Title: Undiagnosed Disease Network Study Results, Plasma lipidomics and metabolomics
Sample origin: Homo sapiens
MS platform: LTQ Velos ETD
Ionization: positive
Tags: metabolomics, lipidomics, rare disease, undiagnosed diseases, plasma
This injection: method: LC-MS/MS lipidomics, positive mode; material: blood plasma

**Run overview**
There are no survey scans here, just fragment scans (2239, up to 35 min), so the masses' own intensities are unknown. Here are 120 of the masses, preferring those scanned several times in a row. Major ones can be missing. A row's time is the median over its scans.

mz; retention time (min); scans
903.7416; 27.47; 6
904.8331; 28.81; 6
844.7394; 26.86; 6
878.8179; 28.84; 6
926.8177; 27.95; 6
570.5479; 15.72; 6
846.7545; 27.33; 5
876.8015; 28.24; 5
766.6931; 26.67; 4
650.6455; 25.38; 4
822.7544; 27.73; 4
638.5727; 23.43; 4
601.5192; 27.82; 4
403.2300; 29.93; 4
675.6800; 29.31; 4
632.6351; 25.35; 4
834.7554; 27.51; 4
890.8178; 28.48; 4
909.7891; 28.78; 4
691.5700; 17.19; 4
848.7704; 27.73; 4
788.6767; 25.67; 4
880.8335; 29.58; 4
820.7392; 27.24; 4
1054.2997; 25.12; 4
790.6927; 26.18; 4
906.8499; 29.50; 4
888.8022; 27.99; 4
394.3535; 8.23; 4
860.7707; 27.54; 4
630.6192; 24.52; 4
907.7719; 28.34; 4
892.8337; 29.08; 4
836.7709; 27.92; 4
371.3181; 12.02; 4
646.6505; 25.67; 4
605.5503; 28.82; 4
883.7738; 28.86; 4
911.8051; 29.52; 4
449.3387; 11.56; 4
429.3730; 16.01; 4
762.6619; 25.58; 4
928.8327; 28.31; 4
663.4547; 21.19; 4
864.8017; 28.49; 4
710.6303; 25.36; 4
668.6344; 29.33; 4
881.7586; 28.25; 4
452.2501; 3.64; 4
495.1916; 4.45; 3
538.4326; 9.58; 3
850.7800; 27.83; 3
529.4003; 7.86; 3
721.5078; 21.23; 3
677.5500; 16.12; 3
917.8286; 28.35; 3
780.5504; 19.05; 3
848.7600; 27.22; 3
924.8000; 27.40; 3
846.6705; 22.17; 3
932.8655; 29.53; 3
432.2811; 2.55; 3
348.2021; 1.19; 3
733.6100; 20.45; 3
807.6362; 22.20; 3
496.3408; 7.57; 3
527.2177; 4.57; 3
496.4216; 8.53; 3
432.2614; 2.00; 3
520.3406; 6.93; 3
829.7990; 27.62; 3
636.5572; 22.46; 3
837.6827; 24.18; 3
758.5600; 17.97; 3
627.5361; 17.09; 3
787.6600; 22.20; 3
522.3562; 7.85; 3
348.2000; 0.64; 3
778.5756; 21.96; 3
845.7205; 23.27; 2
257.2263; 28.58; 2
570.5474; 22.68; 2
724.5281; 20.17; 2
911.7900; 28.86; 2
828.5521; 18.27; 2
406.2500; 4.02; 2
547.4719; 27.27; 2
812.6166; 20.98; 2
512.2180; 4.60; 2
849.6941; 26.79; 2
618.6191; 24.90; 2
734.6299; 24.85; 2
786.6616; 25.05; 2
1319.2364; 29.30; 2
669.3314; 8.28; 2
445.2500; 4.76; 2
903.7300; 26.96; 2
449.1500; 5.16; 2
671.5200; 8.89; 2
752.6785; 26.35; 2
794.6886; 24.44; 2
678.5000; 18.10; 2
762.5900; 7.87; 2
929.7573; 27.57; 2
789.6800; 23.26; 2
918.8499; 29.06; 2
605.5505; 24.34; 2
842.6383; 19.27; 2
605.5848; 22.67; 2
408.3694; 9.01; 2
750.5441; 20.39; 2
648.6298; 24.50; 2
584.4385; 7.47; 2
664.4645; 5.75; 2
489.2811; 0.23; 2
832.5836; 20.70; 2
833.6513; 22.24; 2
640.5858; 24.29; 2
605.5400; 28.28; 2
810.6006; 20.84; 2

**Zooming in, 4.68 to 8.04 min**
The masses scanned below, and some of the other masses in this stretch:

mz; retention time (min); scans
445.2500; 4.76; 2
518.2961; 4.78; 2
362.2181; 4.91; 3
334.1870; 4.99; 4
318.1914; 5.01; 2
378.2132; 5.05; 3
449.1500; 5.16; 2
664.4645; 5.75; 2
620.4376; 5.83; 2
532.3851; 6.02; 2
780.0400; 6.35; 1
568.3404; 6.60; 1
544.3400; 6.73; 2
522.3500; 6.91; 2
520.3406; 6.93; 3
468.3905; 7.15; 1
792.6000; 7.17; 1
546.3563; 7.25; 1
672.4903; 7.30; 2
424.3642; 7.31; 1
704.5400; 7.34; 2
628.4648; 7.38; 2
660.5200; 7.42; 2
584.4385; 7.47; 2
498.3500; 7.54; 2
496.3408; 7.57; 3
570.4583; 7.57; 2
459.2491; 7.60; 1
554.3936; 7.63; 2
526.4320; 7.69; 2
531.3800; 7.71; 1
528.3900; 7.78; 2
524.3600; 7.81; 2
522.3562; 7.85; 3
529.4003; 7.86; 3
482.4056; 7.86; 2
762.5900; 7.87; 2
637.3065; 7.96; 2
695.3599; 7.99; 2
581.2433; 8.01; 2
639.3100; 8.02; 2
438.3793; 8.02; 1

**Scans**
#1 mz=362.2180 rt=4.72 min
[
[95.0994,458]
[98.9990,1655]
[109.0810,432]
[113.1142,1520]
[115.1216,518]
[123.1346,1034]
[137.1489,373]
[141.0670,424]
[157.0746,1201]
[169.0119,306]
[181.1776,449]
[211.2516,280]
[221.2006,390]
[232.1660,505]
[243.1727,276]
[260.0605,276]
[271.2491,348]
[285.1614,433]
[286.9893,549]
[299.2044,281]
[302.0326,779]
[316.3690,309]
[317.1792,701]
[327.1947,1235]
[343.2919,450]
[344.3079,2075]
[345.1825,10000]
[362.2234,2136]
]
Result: The ion is C17H32NO7+. This scan alone may not settle the call. Some main peaks are unassigned, so the spectrum may be mixed.

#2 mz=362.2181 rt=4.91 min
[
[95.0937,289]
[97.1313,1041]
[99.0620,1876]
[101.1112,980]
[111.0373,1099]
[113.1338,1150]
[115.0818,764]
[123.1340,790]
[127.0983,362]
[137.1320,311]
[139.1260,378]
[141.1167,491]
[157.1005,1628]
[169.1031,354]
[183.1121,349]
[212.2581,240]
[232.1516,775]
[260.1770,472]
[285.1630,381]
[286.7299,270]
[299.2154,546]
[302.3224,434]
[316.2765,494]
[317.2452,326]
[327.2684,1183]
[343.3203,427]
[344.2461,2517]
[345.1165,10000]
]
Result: The ion is C17H32NO7+. This scan alone may not settle the call. Some main peaks are unassigned, so the spectrum may be mixed.

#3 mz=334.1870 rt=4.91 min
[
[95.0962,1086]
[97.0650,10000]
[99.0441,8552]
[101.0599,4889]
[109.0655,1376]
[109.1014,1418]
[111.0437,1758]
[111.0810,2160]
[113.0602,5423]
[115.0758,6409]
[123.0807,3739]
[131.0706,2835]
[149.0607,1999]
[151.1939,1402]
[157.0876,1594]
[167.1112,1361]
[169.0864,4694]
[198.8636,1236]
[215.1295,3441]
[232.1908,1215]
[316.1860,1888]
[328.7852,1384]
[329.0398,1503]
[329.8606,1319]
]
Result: Ion C15H28NO7+, likely [M+NH4]+ of C15H24O7; structure open. This scan alone may not settle the call. Confidence 0.74.

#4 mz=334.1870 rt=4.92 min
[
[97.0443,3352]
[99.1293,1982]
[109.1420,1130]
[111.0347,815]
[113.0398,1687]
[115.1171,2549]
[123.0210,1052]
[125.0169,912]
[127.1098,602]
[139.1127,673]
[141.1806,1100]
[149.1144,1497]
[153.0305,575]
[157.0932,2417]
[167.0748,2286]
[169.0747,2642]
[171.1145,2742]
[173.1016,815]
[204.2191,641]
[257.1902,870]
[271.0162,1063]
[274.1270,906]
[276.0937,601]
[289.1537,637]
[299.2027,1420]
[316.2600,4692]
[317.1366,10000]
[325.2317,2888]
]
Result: The ion is C15H28NO7+. This scan alone may not settle the call. Some main peaks are unassigned, so the spectrum may be mixed.

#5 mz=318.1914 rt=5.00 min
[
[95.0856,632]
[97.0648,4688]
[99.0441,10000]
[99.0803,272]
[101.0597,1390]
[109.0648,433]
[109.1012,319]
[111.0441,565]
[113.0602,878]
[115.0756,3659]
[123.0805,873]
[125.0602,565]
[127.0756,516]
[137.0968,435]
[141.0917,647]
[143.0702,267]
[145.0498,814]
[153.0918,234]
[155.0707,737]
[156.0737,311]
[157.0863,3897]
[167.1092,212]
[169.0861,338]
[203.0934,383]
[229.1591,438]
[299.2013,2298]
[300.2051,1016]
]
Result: Ion C15H28NO6+, likely [M+NH4]+ of C15H24O6; structure open. Confidence 0.86.
Chance of each structure for C15H24O6 [M+NH4]+: CC=COC1C(C2COC(C)(C)O2)OC2OC(C)(C)OC21, p=0.11 | other, p=0.89

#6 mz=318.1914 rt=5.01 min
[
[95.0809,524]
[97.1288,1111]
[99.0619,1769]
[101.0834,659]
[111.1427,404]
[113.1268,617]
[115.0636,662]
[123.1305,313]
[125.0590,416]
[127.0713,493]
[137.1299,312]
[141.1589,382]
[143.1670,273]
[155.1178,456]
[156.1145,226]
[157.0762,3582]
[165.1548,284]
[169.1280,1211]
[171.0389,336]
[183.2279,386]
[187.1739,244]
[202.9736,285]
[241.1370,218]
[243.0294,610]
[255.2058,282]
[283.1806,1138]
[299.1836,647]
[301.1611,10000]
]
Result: The ion is C15H28NO6+. This scan alone may not settle the call.

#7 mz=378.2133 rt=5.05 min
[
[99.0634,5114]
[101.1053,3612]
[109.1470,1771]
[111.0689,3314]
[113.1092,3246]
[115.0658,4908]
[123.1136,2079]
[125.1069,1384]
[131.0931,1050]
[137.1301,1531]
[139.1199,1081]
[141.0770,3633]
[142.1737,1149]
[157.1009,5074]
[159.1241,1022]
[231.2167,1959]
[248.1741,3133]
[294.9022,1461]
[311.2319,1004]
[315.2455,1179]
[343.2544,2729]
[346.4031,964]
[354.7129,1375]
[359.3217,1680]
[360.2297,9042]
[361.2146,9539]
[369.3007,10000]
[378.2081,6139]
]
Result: Fragments with one fitting formula: 159.1241 C6H15N4O+, 157.1009 C12H13+, 141.0770 C5H9N4O+.

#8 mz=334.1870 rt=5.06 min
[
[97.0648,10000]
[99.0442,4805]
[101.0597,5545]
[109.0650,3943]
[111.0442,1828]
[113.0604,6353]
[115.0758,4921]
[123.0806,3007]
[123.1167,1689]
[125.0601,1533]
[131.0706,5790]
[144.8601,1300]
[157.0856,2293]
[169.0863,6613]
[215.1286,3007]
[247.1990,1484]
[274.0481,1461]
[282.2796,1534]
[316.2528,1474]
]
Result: Ion C15H28NO7+, likely [M+NH4]+ of C15H24O7; structure open. This scan alone may not settle the call. Confidence 0.75.

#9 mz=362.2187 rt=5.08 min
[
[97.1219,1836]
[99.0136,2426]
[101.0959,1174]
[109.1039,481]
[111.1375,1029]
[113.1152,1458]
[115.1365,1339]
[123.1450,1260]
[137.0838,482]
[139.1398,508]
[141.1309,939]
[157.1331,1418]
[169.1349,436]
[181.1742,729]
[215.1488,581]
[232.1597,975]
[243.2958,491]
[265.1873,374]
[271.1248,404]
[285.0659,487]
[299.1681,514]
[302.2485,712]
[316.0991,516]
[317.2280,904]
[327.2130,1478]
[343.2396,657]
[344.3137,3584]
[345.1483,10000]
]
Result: Ion formula probably C17H32NO7+. This scan alone may not settle the call. Some main peaks are unassigned, so the spectrum may be mixed.

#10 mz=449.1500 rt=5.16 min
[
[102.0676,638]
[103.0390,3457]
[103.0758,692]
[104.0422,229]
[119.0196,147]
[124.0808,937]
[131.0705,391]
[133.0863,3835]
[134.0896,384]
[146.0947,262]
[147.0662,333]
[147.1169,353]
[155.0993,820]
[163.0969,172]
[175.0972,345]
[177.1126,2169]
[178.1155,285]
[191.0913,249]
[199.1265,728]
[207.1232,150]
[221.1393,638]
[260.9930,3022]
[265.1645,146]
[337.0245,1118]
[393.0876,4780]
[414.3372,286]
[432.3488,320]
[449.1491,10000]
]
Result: Mass differences fit C4H8 to 393.0876. Fragments with one fitting formula: 147.1169 C11H15+, 133.0863 C6H13O3+, 131.0705 C6H11O3+, 103.0758 C5H11O2+, 103.0390 C4H7O3+. Possible markers: 133.0863 (polyethylene glycol unit).

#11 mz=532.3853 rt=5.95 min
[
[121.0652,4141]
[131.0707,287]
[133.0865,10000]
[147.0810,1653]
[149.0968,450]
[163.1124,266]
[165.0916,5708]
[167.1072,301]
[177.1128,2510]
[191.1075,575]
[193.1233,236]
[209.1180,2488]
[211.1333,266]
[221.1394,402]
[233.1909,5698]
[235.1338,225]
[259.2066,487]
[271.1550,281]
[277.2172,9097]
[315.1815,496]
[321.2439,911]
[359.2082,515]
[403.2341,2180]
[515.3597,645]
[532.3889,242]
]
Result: [M+NH4]+ of C28H50O8, probably CC(C)(C)CC(C)(C)c1ccc(OCCOCCOCCOCCOCCOCCOCCO)cc1. Confidence 0.74. Class: Benzene and substituted derivatives.
Chance of each structure for C28H50O8 [M+NH4]+: CC(C)(C)CC(C)(C)c1ccc(OCCOCCOCCOCCOCCOCCOCCO)cc1, p=0.74 | other, p=0.26

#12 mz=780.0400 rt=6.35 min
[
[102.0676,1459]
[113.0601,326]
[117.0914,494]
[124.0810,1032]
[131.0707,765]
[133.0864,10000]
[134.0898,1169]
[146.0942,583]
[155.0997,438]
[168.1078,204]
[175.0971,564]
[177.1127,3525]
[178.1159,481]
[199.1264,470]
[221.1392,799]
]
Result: Fragments with one fitting formula: 133.0864 C6H13O3+, 131.0707 C6H11O3+. Possible markers: 133.0864 (polyethylene glycol unit).

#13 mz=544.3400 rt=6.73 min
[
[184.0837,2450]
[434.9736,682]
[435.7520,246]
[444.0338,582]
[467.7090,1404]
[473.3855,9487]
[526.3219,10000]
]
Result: Ion formula probably C28H51NO7P+. Some main peaks are unassigned, so the spectrum may be mixed.

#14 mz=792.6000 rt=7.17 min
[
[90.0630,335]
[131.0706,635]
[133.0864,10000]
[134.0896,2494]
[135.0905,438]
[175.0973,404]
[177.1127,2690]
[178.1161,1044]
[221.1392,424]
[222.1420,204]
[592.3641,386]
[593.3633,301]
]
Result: Fragments with one fitting formula: 133.0864 C6H13O3+, 131.0706 C6H11O3+. Possible markers: 133.0864 (polyethylene glycol unit).

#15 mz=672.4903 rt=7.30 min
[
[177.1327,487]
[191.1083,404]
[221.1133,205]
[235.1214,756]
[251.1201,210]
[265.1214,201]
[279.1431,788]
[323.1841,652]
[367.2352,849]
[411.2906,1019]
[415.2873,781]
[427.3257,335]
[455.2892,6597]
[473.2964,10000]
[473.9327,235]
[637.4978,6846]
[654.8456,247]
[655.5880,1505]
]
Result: The ion is C33H70NO12+. This scan alone may not settle the call.

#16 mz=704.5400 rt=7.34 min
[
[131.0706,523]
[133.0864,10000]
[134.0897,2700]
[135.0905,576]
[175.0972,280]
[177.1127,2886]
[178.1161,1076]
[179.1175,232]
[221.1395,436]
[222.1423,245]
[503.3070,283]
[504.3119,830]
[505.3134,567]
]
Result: Fragments with one fitting formula: 133.0864 C6H13O3+, 131.0706 C6H11O3+. Possible markers: 133.0864 (polyethylene glycol unit).

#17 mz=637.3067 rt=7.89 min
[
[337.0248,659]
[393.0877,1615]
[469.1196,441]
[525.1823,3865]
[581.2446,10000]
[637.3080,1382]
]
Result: Ion formula probably C33H51O8P2+. Another ion of the same compound would help confirm this. Confidence 0.66.

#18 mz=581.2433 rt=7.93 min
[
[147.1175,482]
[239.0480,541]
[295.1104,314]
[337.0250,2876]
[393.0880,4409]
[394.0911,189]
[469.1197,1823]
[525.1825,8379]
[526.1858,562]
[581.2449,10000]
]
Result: Mass differences fit C4H8 to 525.1825. Fragments with one fitting formula: 147.1175 C11H15+.

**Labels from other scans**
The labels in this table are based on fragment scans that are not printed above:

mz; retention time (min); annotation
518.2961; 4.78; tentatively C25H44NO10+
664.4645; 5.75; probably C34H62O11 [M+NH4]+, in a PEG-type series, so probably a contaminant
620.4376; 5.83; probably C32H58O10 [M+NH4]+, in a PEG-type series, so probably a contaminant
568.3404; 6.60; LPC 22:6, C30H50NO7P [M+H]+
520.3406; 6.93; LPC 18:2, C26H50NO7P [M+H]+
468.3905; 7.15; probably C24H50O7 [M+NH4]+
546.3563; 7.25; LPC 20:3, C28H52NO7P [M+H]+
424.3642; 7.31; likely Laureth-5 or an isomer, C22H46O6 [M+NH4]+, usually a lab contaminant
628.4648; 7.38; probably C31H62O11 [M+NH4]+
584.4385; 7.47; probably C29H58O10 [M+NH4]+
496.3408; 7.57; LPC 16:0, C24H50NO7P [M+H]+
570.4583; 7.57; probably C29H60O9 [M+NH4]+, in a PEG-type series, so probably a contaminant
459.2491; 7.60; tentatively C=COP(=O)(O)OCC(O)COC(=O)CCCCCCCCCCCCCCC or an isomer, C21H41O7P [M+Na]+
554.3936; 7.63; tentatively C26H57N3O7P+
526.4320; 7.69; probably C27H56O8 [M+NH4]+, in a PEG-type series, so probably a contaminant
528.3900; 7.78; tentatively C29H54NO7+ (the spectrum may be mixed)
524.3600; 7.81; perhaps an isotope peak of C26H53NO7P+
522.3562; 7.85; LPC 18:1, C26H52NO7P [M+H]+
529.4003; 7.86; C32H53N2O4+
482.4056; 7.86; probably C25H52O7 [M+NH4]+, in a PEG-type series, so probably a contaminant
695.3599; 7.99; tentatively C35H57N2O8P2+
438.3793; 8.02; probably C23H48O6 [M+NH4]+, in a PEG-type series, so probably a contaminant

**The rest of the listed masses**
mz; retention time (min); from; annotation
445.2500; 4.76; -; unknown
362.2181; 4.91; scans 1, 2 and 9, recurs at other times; probably C17H32NO7+ (the spectrum may be mixed) (perhaps background, or a peak's tail)
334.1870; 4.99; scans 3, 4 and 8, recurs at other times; probably C15H24O7 [M+NH4]+ (perhaps background, or a peak's tail)
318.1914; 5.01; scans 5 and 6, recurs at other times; probably C15H24O6 [M+NH4]+ (perhaps background, or a peak's tail)
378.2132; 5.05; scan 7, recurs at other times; unknown (perhaps background, or a peak's tail)
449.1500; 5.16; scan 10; unknown
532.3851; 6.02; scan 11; likely CC(C)(C)CC(C)(C)c1ccc(OCCOCCOCCOCCOCCOCCOCCO)cc1, C28H50O8 [M+NH4]+, usually a lab contaminant
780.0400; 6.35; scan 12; unknown
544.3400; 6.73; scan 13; tentatively C28H51NO7P+ (the spectrum may be mixed)
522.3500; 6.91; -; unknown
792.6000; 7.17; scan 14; unknown
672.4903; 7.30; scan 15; probably C33H70NO12+
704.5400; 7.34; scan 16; unknown
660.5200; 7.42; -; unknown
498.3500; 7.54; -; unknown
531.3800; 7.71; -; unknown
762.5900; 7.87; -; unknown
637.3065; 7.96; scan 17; tentatively C33H51O8P2+
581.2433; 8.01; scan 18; unknown
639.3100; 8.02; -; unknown